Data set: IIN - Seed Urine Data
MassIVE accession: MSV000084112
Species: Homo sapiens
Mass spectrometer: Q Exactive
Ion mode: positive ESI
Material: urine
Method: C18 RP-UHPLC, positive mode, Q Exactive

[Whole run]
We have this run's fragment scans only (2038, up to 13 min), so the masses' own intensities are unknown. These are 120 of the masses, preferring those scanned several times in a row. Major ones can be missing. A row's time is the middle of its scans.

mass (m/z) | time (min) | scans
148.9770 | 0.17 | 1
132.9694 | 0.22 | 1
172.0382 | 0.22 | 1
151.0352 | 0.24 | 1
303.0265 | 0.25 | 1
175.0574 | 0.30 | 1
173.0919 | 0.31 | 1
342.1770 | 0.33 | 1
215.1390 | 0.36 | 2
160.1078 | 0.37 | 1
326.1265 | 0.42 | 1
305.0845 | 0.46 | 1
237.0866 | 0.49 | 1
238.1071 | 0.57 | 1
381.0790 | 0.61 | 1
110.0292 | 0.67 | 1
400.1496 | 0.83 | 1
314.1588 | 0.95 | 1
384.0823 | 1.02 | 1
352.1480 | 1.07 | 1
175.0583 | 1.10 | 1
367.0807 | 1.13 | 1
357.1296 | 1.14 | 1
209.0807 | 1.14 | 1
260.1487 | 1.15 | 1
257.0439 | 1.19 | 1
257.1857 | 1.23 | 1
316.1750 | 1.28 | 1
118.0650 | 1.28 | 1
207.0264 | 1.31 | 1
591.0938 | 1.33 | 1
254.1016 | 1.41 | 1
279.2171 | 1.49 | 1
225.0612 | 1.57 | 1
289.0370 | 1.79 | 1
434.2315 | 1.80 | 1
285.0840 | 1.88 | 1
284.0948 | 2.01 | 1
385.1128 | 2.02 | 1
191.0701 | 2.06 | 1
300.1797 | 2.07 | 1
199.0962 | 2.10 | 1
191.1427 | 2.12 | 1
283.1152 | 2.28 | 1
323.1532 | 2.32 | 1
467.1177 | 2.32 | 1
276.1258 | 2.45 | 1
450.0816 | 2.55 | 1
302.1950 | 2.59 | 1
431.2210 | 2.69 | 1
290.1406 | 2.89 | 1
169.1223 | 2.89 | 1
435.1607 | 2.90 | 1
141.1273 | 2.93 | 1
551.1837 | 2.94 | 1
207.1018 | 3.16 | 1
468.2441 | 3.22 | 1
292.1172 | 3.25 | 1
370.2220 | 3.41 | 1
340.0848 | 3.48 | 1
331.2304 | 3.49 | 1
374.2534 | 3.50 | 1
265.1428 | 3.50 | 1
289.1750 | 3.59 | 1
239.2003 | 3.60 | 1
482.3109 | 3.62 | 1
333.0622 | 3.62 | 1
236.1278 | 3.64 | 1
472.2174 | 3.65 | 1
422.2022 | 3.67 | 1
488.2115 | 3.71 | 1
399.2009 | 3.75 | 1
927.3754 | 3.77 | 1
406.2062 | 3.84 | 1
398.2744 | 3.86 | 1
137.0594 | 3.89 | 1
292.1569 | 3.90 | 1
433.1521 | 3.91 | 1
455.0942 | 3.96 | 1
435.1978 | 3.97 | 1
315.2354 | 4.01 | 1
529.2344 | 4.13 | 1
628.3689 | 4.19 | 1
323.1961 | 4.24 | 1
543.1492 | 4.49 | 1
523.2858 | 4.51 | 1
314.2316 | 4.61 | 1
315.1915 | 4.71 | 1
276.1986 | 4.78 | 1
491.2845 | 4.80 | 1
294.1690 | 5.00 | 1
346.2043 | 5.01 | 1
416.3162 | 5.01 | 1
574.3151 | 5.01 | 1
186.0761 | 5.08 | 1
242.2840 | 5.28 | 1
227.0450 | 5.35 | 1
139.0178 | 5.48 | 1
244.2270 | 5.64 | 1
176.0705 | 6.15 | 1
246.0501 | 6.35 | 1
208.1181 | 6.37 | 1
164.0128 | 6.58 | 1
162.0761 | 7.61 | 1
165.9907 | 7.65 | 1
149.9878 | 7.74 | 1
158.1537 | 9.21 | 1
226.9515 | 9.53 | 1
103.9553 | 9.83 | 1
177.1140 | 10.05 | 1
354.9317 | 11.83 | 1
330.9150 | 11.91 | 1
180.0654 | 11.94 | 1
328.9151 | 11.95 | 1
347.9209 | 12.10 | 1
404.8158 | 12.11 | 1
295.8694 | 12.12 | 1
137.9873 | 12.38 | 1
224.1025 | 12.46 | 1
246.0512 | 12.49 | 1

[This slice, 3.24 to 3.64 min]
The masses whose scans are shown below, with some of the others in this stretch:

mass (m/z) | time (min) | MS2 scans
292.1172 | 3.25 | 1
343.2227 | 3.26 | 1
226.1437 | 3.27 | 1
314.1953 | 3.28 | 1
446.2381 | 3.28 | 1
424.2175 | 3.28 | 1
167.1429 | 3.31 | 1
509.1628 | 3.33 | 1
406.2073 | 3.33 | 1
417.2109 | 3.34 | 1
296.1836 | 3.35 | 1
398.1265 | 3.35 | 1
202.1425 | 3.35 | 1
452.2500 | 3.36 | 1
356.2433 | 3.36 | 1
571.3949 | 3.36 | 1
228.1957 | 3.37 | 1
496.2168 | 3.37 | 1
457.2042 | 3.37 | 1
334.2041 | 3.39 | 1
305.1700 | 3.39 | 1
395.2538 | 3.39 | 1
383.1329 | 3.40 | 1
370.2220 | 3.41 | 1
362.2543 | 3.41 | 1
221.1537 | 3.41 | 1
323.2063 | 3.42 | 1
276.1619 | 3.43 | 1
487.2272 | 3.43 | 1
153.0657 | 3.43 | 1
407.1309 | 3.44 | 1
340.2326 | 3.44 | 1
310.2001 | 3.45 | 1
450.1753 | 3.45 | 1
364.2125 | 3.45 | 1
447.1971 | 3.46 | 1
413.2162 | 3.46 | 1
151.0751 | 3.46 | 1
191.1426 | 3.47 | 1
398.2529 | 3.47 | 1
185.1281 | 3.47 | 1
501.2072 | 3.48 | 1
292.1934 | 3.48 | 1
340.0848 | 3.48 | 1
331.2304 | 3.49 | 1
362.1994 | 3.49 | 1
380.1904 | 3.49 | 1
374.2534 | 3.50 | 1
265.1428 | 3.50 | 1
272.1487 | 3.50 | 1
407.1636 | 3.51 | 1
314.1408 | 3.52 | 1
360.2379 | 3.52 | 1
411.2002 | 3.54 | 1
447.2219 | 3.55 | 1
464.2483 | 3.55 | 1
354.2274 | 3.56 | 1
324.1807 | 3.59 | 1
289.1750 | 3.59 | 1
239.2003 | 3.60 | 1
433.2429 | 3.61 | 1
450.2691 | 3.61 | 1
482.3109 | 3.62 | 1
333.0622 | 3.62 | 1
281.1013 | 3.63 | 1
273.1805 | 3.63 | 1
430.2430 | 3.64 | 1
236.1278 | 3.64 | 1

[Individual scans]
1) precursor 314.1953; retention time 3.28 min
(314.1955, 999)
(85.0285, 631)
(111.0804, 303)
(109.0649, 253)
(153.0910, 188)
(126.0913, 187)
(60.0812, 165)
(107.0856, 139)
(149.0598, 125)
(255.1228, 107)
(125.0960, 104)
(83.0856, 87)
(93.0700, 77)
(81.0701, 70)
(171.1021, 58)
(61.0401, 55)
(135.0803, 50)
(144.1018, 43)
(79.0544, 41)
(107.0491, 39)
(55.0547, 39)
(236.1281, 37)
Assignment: CAR 9:2;O, C16H27NO5, [M+H]+; acylcarnitine by its class-specific fragments.
Peaks: 314.1955 C16H28NO5+ (precursor); 255.1228 C13H19O5+ (C3H9N lost); 236.1281 C13H18NO3+; 171.1021 C9H15O3+; 153.0910 C9H13O2+; 149.0598 C9H9O2+; 144.1018 C7H14NO2+; 135.0803 C9H11O+; 126.0913 C7H12NO+; 125.0960 C8H13O+; 111.0804 C7H11O+; 109.0649 C7H9O+; 107.0856 C8H11+; 107.0491 C7H7O+; 93.0700 C7H9+; 85.0285 C4H5O2+; 83.0856 C6H11+; 81.0701 C6H9+; 79.0544 C6H7+; 60.0812 C3H10N+; 55.0547 C4H7+

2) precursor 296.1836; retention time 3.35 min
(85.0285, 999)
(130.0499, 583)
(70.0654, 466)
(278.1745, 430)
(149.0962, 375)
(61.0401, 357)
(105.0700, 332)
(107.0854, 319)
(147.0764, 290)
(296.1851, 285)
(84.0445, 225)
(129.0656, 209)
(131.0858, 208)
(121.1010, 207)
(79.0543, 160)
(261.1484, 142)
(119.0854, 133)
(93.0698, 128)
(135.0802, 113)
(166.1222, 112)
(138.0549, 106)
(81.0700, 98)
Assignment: Comes out with scan 1, and together they fit one molecule, C16H27NO5, as [M+H]+ there and [M+H-H2O]+ here. The ion is then C16H26NO4+.
Peaks: 296.1851 C16H26NO4+ (precursor); 278.1745 C16H24NO3+ (H2O lost); 261.1484 C16H21O3+ (H2O + NH3 lost); 166.1222 C10H16NO+; 149.0962 C10H13O+; 138.0549 C7H8NO2+; 135.0802 C9H11O+; 131.0858 C10H11+; 130.0499 C5H8NO3+; 121.1010 C9H13+; 119.0854 C9H11+; 107.0854 C8H11+; 105.0700 C8H9+; 93.0698 C7H9+; 85.0285 C4H5O2+; 84.0445 C4H6NO+; 81.0700 C6H9+; 79.0543 C6H7+; 70.0654 C4H8N+

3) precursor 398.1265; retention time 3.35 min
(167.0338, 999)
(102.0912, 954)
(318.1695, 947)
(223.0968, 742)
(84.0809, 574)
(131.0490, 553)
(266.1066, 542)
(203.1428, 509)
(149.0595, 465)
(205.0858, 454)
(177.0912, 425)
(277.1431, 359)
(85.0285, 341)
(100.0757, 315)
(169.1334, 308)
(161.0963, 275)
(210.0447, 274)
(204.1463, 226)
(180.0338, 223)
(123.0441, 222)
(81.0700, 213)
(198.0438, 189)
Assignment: Best ion formula, uncertain: C18H24NO7S+. A better scan would help confirm this. (p = 0.71).
Peaks: 318.1695 C18H24NO4+ (SO3 lost); 277.1431 C16H21O4+; 266.1066 C10H20NO5S+; 223.0968 C12H15O4+; 205.0858 C12H13O3+; 203.1428 C14H19O+; 198.0438 C5H12NO5S+; 177.0912 C11H13O2+; 167.0338 C8H7O4+; 161.0963 C11H13O+; 149.0595 C9H9O2+; 131.0490 C9H7O+; 123.0441 C7H7O2+; 102.0912 C5H12NO+; 100.0757 C5H10NO+; 85.0285 C4H5O2+; 84.0809 C5H10N+; 81.0700 C6H9+

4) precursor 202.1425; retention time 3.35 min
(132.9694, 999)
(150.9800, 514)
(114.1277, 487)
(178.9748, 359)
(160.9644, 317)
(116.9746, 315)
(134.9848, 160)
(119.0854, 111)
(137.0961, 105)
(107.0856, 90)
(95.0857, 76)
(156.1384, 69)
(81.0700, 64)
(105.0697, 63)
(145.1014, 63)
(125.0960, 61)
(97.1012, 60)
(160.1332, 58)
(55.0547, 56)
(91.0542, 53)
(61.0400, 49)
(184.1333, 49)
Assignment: Best ion formula, uncertain: C10H20NO3+. Much of the strong signal is not assigned to this ion.

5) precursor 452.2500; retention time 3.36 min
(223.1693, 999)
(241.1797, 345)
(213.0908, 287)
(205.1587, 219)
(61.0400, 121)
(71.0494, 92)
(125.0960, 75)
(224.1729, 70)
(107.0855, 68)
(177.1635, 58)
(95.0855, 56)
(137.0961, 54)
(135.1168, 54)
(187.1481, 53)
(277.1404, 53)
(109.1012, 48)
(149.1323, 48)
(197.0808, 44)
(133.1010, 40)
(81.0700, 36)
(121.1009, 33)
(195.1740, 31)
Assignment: Likely formula C20H34O10 ([M+NH4]+, ion C20H38NO10+). (p = 0.81).
Peaks: 241.1797 C14H25O3+; 223.1693 C14H23O2+; 213.0908 C14H13O2+; 205.1587 C14H21O+; 197.0808 C10H13O4+; 187.1481 C14H19+; 177.1635 C13H21+; 149.1323 C11H17+; 137.0961 C9H13O+; 135.1168 C10H15+; 125.0960 C8H13O+; 109.1012 C8H13+; 107.0855 C8H11+; 95.0855 C7H11+; 71.0494 C4H7O+

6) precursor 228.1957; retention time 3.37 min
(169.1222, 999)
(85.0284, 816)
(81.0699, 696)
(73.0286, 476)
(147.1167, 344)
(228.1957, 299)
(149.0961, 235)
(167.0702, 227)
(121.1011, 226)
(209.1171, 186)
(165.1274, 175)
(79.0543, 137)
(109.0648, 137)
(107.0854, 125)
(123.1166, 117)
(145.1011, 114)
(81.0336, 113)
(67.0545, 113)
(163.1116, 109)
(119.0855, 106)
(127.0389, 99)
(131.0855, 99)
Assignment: Likely formula C13H26NO2 ([M]+, ion C13H26NO2+). (p = 0.89).
Peaks: 228.1957 C13H26NO2+ (precursor); 169.1222 C10H17O2+ (C3H9N lost); 165.1274 C11H17O+; 147.1167 C11H15+; 123.1166 C9H15+; 121.1011 C9H13+; 119.0855 C9H11+; 109.0648 C7H9O+; 107.0854 C8H11+; 85.0284 C4H5O2+; 81.0699 C6H9+; 81.0336 C5H5O+; 79.0543 C6H7+; 73.0286 C3H5O2+; 67.0545 C5H7+

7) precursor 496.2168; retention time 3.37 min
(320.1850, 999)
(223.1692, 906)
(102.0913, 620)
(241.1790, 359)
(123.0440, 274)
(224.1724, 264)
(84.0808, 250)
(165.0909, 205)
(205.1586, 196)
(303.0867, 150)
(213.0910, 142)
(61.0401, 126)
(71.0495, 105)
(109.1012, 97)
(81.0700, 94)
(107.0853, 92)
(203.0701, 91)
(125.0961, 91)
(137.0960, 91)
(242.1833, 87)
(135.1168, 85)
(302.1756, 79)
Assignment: Neutral losses: C6H8O6 to 320.1850. By mass alone: 137.0960 C9H13O+, 135.1168 C10H15+, 125.0961 C8H13O+, 123.0440 C7H7O2+, 109.1012 C8H13+, 107.0853 C8H11+, 102.0913 C5H12NO+, 84.0808 C5H10N+, 81.0700 C6H9+, 71.0495 C4H7O+. Often a marker: 84.0808 (lysine or pipecolate immonium); isomers are possible.

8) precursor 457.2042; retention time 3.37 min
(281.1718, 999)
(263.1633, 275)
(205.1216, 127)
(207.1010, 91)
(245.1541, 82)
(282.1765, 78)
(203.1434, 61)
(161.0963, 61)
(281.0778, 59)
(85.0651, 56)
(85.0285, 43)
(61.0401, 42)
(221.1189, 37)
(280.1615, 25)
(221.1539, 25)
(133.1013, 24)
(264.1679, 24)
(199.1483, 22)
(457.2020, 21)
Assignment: Appears at about the same time as scan 5, and together they fit one molecule, C20H34O10, as [M+NH4]+ there and [M+Na]+ here. That would make the ion C20H34NaO10+.
Peaks: 457.2020 C20H34NaO10+ (precursor); 281.1718 C14H26NaO4+; 263.1633 C16H23O3+; 245.1541 C16H21O2+; 207.1010 C12H15O3+; 205.1216 C13H17O2+; 203.1434 C14H19O+; 161.0963 C11H13O+; 85.0651 C5H9O+; 85.0285 C4H5O2+

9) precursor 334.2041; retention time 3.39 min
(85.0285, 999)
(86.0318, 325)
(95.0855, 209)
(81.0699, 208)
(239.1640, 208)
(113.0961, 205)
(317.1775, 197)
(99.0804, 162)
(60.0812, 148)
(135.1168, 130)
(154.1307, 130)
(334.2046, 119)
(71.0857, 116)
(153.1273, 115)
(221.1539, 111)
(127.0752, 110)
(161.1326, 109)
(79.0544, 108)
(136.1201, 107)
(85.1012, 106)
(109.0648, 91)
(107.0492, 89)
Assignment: Neutral losses: NH3 to 317.1775. By mass alone: 161.1326 C12H17+, 153.1273 C10H17O+, 135.1168 C10H15+, 127.0752 C7H11O2+, 113.0961 C7H13O+, 109.0648 C7H9O+, 107.0492 C7H7O+, 99.0804 C6H11O+, 95.0855 C7H11+, 85.1012 C6H13+, 85.0285 C4H5O2+, 81.0699 C6H9+, 79.0544 C6H7+, 71.0857 C5H11+, 60.0812 C3H10N+. Often a marker: 85.0285 (the acylcarnitine marker); isomers are possible.

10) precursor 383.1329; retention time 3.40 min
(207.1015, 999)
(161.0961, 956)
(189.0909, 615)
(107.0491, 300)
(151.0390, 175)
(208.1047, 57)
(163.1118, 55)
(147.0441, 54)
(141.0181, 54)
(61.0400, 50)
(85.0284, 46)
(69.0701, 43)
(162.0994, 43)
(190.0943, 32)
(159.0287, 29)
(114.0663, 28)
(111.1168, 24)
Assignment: Best ion formula, uncertain: C18H23O9+. (p = 0.65).
Peaks: 207.1015 C12H15O3+; 189.0909 C12H13O2+; 163.1118 C11H15O+; 161.0961 C11H13O+; 151.0390 C8H7O3+; 147.0441 C9H7O2+; 141.0181 C6H5O4+; 107.0491 C7H7O+; 85.0284 C4H5O2+; 69.0701 C5H9+

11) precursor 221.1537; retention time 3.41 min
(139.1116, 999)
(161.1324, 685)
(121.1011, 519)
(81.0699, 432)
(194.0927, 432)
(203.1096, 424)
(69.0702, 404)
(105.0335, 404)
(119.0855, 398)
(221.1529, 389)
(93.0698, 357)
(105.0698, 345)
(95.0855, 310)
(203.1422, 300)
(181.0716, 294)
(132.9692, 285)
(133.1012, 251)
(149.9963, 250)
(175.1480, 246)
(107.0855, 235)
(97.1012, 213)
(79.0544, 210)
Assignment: Neutral losses: H2O to 203.1422, CH2O2 to 175.1480, C2H4O2 to 161.1324. By mass alone: 161.1324 C12H17+, 139.1116 C9H15O+, 133.1012 C10H13+, 121.1011 C9H13+, 119.0855 C9H11+, 107.0855 C8H11+, 105.0698 C8H9+, 97.1012 C7H13+, 95.0855 C7H11+, 93.0698 C7H9+, 81.0699 C6H9+, 79.0544 C6H7+, 69.0702 C5H9+.

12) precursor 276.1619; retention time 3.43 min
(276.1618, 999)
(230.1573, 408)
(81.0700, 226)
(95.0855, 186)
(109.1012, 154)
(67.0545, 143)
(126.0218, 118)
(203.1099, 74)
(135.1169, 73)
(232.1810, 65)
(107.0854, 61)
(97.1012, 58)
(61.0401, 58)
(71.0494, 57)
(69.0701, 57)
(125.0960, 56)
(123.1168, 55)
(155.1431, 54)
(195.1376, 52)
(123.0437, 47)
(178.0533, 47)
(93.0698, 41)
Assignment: Neutral losses: CH2O2 to 230.1573. Ranked ion formulas (unconfirmed): C13H26NO3S+ 0.89. The first would be C13H25NO3S as [M+H]+. Under C13H26NO3S+: assigned product ions: 230.1573 C12H24NOS+, 203.1099 C10H19O2S+, 195.1376 C12H19O2+, 178.0533 C6H12NO3S+, 155.1431 C10H19O+, 135.1169 C10H15+, 126.0218 C2H8NO3S+, 125.0960 C8H13O+, 123.1168 C9H15+, 123.0437 C7H7O2+, 109.1012 C8H13+, 107.0854 C8H11+, 97.1012 C7H13+, 95.0855 C7H11+, 93.0698 C7H9+, 81.0700 C6H9+, 71.0494 C4H7O+, 69.0701 C5H9+, 67.0545 C5H7+.

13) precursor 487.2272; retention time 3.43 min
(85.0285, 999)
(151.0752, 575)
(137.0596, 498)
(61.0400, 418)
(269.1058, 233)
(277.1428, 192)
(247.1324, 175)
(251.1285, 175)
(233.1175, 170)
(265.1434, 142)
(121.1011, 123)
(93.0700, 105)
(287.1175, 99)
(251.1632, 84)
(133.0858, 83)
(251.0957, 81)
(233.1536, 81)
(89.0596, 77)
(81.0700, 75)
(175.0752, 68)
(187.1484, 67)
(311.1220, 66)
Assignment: By mass alone: 133.0858 C6H13O3+, 121.1011 C9H13+, 93.0700 C7H9+, 89.0596 C4H9O2+, 85.0285 C4H5O2+, 81.0700 C6H9+.

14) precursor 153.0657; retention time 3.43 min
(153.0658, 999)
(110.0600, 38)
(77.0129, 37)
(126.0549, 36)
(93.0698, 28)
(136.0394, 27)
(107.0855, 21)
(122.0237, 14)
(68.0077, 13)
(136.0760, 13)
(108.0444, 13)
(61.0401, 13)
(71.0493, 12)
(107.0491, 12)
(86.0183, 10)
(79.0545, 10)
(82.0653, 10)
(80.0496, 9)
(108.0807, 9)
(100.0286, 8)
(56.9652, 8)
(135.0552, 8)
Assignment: [M+H]+ of C7H8N2O2, probably N1-Methyl-2-pyridone-5-carboxamide, Cn1cc(C(N)=O)ccc1=O. (p = 0.83).
Peaks: 153.0658 C7H9N2O2+ (precursor); 136.0394 C7H6NO2+ (NH3 lost); 135.0552 C7H7N2O+ (H2O lost); 126.0549 C6H8NO2+ (HCN lost); 122.0237 C6H4NO2+ (CH5N lost); 110.0600 C6H8NO+ (HNCO lost); 108.0444 C6H6NO+ (CH3NO lost); 82.0653 C5H8N+ (C2HNO2 lost); 80.0496 C5H6N+ (C2H3NO2 lost); 79.0545 C6H7+ (CH2N2O2 lost); 77.0129 C4HN2+ (C3H8O2 lost); 71.0493 C4H7O+ (C3H2N2O lost)
Structure candidates for C7H8N2O2 [M+H]+, most likely first: N1-Methyl-2-pyridone-5-carboxamide, Cn1cc(C(N)=O)ccc1=O 83%; none of these 17%

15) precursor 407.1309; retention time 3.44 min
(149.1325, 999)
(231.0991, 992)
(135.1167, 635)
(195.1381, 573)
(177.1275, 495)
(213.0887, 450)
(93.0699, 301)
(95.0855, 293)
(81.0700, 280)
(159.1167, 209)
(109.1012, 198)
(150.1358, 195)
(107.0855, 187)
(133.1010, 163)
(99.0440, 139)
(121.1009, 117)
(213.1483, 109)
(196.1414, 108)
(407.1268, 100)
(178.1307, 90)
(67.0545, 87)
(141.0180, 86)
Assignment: Likely formula C18H24O9 ([M+Na]+, ion C18H24NaO9+). (p = 0.76).
Peaks: 407.1268 C18H24NaO9+ (precursor); 231.0991 C12H16NaO3+; 213.1483 C12H21O3+; 213.0887 C12H14NaO2+; 195.1381 C12H19O2+; 177.1275 C12H17O+; 159.1167 C12H15+; 149.1325 C11H17+; 141.0180 C6H5O4+; 135.1167 C10H15+; 133.1010 C10H13+; 121.1009 C9H13+; 109.1012 C8H13+; 107.0855 C8H11+; 99.0440 C5H7O2+; 95.0855 C7H11+; 93.0699 C7H9+; 81.0700 C6H9+; 67.0545 C5H7+

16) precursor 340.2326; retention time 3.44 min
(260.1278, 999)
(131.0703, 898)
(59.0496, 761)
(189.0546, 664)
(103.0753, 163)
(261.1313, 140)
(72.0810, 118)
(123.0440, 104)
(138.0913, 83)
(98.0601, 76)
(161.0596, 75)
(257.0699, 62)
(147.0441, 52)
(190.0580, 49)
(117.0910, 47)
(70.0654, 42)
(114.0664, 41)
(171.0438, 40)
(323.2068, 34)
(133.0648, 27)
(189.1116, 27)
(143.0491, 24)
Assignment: Likely formula C15H30O7 ([M+NH4]+, ion C15H34NO7+). (p = 0.96).
Peaks: 161.0596 C10H9O2+; 147.0441 C9H7O2+; 131.0703 C6H11O3+; 123.0440 C7H7O2+; 117.0910 C6H13O2+; 103.0753 C5H11O2+; 59.0496 C3H7O+
Structure candidates for C15H30O7 [M+NH4]+, most likely first: CC(O)COC(C)COC(C)COC(C)COC(C)C(=O)O (in silico) 13%; none of these 87%

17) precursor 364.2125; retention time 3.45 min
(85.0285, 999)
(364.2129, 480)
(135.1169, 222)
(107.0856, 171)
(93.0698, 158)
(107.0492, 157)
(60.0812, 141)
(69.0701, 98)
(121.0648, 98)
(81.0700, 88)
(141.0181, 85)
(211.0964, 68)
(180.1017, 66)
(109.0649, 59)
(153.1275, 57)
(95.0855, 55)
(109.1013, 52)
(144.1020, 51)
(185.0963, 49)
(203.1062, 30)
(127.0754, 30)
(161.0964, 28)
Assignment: Best ion formula, uncertain: C20H30NO5+. (p = 0.61).
Peaks: 364.2129 C20H30NO5+ (precursor); 211.0964 C11H15O4+; 185.0963 C13H13O+; 180.1017 C10H14NO2+; 153.1275 C10H17O+; 144.1020 C7H14NO2+; 141.0181 C6H5O4+; 135.1169 C10H15+; 121.0648 C8H9O+; 109.1013 C8H13+; 109.0649 C7H9O+; 107.0856 C8H11+; 107.0492 C7H7O+; 95.0855 C7H11+; 93.0698 C7H9+; 85.0285 C4H5O2+; 81.0700 C6H9+; 69.0701 C5H9+; 60.0812 C3H10N+

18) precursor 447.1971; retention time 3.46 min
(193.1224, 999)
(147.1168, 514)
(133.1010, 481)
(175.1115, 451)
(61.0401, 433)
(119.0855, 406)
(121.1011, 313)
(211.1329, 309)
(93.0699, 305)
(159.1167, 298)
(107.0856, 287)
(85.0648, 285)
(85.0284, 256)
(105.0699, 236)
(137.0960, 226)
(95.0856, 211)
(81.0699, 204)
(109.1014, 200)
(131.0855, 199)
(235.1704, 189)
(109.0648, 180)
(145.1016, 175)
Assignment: Ranked ion formulas (unconfirmed): C19H31N2O10+ 0.78. Under C19H31N2O10+: assigned ions: 211.1329 C12H19O3+, 193.1224 C12H17O2+, 175.1115 C12H15O+, 159.1167 C12H15+, 147.1168 C11H15+, 145.1016 C11H13+, 137.0960 C9H13O+, 133.1010 C10H13+, 131.0855 C10H11+, 121.1011 C9H13+, 119.0855 C9H11+, 109.1014 C8H13+, 109.0648 C7H9O+, 107.0856 C8H11+, 105.0699 C8H9+, 95.0856 C7H11+, 93.0699 C7H9+, 85.0648 C5H9O+, 85.0284 C4H5O2+, 81.0699 C6H9+.

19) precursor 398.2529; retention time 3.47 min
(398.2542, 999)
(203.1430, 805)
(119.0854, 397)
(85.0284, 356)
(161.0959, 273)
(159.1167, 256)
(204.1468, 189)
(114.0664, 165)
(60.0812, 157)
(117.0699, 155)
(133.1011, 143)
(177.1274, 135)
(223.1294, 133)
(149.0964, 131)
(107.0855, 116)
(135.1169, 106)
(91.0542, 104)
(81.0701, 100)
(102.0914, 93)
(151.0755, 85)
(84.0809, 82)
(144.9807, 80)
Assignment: Fragments are those of a acylcarnitine. Mass fits CAR 14:3;O2, C21H35NO6, as [M+H]+. Only the carbons, unsaturation and extra oxygens of the chain are known.
Peaks: 398.2542 C21H36NO6+ (precursor); 203.1430 C14H19O+; 177.1274 C12H17O+; 161.0959 C11H13O+; 159.1167 C12H15+; 151.0755 C9H11O2+; 149.0964 C10H13O+; 135.1169 C10H15+; 133.1011 C10H13+; 119.0854 C9H11+; 117.0699 C9H9+; 107.0855 C8H11+; 102.0914 C5H12NO+; 91.0542 C7H7+; 85.0284 C4H5O2+; 84.0809 C5H10N+; 81.0701 C6H9+; 60.0812 C3H10N+

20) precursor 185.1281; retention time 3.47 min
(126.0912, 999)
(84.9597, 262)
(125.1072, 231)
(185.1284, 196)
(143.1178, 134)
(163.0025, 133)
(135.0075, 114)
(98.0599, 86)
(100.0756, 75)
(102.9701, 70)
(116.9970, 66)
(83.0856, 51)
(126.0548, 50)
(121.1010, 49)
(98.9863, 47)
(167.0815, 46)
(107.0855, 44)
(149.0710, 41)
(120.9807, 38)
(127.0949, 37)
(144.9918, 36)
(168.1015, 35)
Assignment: Likely formula C9H16N2O2 ([M+H]+, ion C9H17N2O2+). (p = 0.76).
Peaks: 185.1284 C9H17N2O2+ (precursor); 143.1178 C7H15N2O+ (C2H2O lost); 126.0912 C7H12NO+ (C2H5NO lost); 126.0548 C6H8NO2+ (C3H9N lost); 125.1072 C7H13N2+ (C2H4O2 lost); 107.0855 C8H11+ (CH6N2O2 lost); 100.0756 C5H10NO+ (C4H7NO lost); 98.0599 C5H8NO+ (C4H9NO lost); 83.0856 C6H11+
Structure candidates for C9H16N2O2 [M+H]+, most likely first: N-[3-(2-oxopyrrolidin-1-yl)propyl]acetamide, CC(=O)NCCCN1CCCC1=O 46%; none of these 54%

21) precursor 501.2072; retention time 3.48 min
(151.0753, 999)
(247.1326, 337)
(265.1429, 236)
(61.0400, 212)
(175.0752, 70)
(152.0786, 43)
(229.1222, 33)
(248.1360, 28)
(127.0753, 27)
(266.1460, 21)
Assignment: Ranked ion formulas (unconfirmed): C22H33N2O11+ 0.57. Under C22H33N2O11+: fragment formulas: 265.1429 C15H21O4+, 247.1326 C15H19O3+, 175.0752 C11H11O2+, 151.0753 C9H11O2+.

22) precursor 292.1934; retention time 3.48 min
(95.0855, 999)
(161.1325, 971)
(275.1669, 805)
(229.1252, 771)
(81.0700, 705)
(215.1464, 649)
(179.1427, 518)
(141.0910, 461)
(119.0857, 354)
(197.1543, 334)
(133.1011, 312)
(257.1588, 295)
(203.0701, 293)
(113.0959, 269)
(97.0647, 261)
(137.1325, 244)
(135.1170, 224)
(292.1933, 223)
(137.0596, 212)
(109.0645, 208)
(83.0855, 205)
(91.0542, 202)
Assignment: Neutral losses: NH3 to 275.1669. Ranked ion formulas (unconfirmed): C14H30NO3S+ 0.81. The first would be C14H29NO3S as [M+H]+. Under C14H30NO3S+: assigned ions: 275.1669 C14H27O3S+, 229.1252 C12H21O2S+, 215.1464 C12H23OS+, 197.1543 C12H21O2+, 179.1427 C12H19O+, 161.1325 C12H17+, 141.0910 C8H13O2+, 137.1325 C10H17+, 137.0596 C8H9O2+, 135.1170 C10H15+, 133.1011 C10H13+, 119.0857 C9H11+, 113.0959 C7H13O+, 109.0645 C7H9O+, 97.0647 C6H9O+, 95.0855 C7H11+, 91.0542 C7H7+, 83.0855 C6H11+, 81.0700 C6H9+.

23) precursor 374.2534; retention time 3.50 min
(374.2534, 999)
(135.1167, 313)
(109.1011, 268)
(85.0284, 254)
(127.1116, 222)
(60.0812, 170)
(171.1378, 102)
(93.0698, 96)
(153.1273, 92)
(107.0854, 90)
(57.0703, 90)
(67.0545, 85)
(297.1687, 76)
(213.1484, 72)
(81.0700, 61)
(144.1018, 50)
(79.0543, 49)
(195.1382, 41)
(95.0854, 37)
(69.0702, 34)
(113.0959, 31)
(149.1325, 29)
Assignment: Fragments are those of a acylcarnitine. Mass fits CAR 12:1;O2, C19H35NO6, as [M+H]+. Only the carbons, unsaturation and extra oxygens of the chain are known.
Peaks: 374.2534 C19H36NO6+ (precursor); 297.1687 C16H25O5+; 213.1484 C12H21O3+; 195.1382 C12H19O2+; 171.1378 C10H19O2+; 153.1273 C10H17O+; 149.1325 C11H17+; 144.1018 C7H14NO2+; 135.1167 C10H15+; 127.1116 C8H15O+; 113.0959 C7H13O+; 109.1011 C8H13+; 107.0854 C8H11+; 95.0854 C7H11+; 93.0698 C7H9+; 85.0284 C4H5O2+; 81.0700 C6H9+; 79.0543 C6H7+; 69.0702 C5H9+; 67.0545 C5H7+; 60.0812 C3H10N+; 57.0703 C4H9+

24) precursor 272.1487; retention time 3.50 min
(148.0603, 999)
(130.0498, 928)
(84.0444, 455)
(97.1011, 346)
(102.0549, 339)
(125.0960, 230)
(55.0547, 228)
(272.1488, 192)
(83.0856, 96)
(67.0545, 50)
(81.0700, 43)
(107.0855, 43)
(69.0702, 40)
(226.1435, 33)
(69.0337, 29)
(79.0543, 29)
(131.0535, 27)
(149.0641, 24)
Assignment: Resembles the [M+H-H2O]+ spectrum of 3-hydroxylauroyl glutamic acid (CCCCCCCCCC(O)CC(=O)NC(CCC(=O)O)C(=O)O, m/z 328.2118); the precursor differs by -C4H8. That gives C13H22NO5+.
Peaks: 272.1488 C13H22NO5+ (precursor); 226.1435 C12H20NO3+ (CH2O2 lost); 148.0603 C5H10NO4+; 130.0498 C5H8NO3+; 125.0960 C8H13O+; 107.0855 C8H11+; 102.0549 C4H8NO2+; 97.1011 C7H13+; 84.0444 C4H6NO+; 83.0856 C6H11+; 81.0700 C6H9+; 79.0543 C6H7+; 69.0702 C5H9+; 67.0545 C5H7+; 55.0547 C4H7+

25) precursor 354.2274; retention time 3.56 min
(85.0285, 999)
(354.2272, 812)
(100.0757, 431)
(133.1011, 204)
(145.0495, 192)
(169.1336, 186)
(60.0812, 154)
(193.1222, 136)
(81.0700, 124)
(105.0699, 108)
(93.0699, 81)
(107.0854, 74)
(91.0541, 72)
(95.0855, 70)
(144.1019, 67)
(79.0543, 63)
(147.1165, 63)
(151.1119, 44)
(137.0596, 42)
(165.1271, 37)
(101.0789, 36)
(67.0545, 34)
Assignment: CAR 12:3;O, C19H31NO5, [M+H]+; acylcarnitine by its class-specific fragments.
Peaks: 354.2272 C19H32NO5+ (precursor); 193.1222 C12H17O2+; 151.1119 C10H15O+; 147.1165 C11H15+; 145.0495 C6H9O4+; 144.1019 C7H14NO2+; 137.0596 C8H9O2+; 133.1011 C10H13+; 107.0854 C8H11+; 105.0699 C8H9+; 100.0757 C5H10NO+; 95.0855 C7H11+; 93.0699 C7H9+; 91.0541 C7H7+; 85.0285 C4H5O2+; 81.0700 C6H9+; 79.0543 C6H7+; 60.0812 C3H10N+

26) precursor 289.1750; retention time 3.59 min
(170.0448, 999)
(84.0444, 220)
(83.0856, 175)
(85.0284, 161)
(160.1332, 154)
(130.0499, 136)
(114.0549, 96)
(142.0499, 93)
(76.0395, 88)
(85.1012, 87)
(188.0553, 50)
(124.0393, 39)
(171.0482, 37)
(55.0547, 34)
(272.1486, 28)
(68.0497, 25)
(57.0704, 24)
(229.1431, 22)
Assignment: Best ion formula, uncertain: C13H25N2O5+. This ion alone may not settle the call. Much of the strong signal is not assigned to this ion.

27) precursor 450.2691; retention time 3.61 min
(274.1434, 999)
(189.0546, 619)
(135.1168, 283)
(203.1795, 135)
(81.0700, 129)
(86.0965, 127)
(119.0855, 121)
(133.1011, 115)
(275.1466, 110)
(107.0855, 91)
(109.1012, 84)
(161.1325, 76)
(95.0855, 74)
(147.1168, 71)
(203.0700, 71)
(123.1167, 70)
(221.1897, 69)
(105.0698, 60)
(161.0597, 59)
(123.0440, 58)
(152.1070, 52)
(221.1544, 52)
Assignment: Likely formula C21H36O9 ([M+NH4]+, ion C21H40NO9+). (p = 0.77).
Peaks: 221.1897 C15H25O+; 221.1544 C14H21O2+; 203.1795 C15H23+; 203.0700 C12H11O3+; 189.0546 C11H9O3+; 161.1325 C12H17+; 161.0597 C10H9O2+; 152.1070 C9H14NO+; 147.1168 C11H15+; 135.1168 C10H15+; 133.1011 C10H13+; 123.1167 C9H15+; 123.0440 C7H7O2+; 119.0855 C9H11+; 109.1012 C8H13+; 107.0855 C8H11+; 105.0698 C8H9+; 95.0855 C7H11+; 81.0700 C6H9+

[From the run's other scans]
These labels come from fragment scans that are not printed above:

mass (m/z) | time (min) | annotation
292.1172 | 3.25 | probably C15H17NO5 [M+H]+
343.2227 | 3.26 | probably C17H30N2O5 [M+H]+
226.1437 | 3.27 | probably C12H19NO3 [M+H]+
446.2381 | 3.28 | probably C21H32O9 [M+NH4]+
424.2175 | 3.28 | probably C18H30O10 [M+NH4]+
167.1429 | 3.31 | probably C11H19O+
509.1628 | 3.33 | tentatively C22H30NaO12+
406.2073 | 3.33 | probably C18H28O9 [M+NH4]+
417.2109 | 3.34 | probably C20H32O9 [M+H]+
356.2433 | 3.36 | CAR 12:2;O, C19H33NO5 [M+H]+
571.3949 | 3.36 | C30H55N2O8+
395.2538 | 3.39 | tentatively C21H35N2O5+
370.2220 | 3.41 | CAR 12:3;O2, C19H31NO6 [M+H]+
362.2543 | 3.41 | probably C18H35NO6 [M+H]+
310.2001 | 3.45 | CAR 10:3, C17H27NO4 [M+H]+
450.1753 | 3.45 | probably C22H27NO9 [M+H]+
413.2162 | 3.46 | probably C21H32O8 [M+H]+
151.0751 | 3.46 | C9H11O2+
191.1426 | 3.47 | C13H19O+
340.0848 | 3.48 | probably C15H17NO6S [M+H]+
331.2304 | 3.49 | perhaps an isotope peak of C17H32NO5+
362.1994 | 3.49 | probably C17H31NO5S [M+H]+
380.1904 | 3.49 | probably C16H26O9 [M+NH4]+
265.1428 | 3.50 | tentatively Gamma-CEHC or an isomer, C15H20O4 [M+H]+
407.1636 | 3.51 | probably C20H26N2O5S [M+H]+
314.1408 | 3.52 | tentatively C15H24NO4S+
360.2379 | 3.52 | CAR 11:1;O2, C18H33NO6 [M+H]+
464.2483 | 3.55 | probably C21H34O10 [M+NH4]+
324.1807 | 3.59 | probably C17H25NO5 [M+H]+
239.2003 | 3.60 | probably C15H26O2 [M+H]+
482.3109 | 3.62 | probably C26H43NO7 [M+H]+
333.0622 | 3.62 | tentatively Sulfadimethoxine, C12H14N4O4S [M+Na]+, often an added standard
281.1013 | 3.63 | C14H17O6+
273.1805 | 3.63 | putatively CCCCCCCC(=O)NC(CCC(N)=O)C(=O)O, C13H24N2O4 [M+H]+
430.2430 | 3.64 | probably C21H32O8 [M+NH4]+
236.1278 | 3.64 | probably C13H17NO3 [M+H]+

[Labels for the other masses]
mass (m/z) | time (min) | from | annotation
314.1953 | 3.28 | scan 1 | CAR 9:2;O, C16H27NO5 [M+H]+
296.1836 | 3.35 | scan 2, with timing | probably [M+H-H2O]+ of the molecule that gives 314.1953 (CAR 9:2;O)
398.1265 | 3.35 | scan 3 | tentatively C18H24NO7S+
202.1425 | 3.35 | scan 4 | tentatively C10H20NO3+ (the spectrum may be mixed)
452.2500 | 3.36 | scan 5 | probably C20H34O10 [M+NH4]+
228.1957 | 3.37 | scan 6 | probably C13H26NO2 [M]+
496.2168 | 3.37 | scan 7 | unassigned
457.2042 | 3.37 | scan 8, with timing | probably [M+Na]+ of the molecule that gives 452.2500 (C20H34O10)
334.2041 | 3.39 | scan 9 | unassigned
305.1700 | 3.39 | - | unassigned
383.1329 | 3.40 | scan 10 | tentatively C18H23O9+
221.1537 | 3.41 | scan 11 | unassigned
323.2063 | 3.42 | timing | probably [M+H]+ of the molecule that gives 340.2326 (C15H30O7)
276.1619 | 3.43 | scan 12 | unassigned
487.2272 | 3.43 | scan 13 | unassigned
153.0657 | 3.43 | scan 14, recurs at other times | likely N1-Methyl-2-pyridone-5-carboxamide, C7H8N2O2 [M+H]+ (perhaps background, or a peak's tail)
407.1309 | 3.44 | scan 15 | probably C18H24O9 [M+Na]+
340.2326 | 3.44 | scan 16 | probably C15H30O7 [M+NH4]+
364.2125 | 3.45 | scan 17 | tentatively C20H30NO5+
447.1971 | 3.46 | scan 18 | unassigned
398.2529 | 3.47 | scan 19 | CAR 14:3;O2, C21H35NO6 [M+H]+
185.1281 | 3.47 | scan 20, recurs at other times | probably C9H16N2O2 [M+H]+ (perhaps background, or a peak's tail)
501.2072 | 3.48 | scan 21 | unassigned
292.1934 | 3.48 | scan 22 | unassigned
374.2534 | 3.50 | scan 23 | CAR 12:1;O2, C19H35NO6 [M+H]+
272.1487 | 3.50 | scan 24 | C13H22NO5+
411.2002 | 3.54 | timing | probably [M+H-2H2O]+ of the molecule that gives 464.2483 (C21H34O10)
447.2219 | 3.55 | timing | probably [M+H]+ of the molecule that gives 464.2483 (C21H34O10)
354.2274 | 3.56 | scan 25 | CAR 12:3;O, C19H31NO5 [M+H]+
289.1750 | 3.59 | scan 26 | tentatively C13H25N2O5+ (the spectrum may be mixed)
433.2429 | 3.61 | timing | probably [M+H]+ of the molecule that gives 450.2691 (C21H36O9)
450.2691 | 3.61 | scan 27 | probably C21H36O9 [M+NH4]+

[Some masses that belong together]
- At 3.28 min, 2 masses probably come from one molecule, CAR 9:2;O (C16H27NO5): 314.1953 [M+H]+ and 296.1836 [M+H-H2O]+.
- At 3.36 min, 2 masses probably come from one molecule, C20H34O10: 452.2500 [M+NH4]+ and 457.2042 [M+Na]+.
- At 3.44 min, 2 masses probably come from one molecule, C15H30O7: 340.2326 [M+NH4]+ and 323.2063 [M+H]+.
- At 3.55 min, 3 masses probably come from one molecule, C21H34O10: 464.2483 [M+NH4]+, 447.2219 [M+H]+ and 411.2002 [M+H-2H2O]+.
- At 3.61 min, 2 masses probably come from one molecule, C21H36O9: 450.2691 [M+NH4]+ and 433.2429 [M+H]+.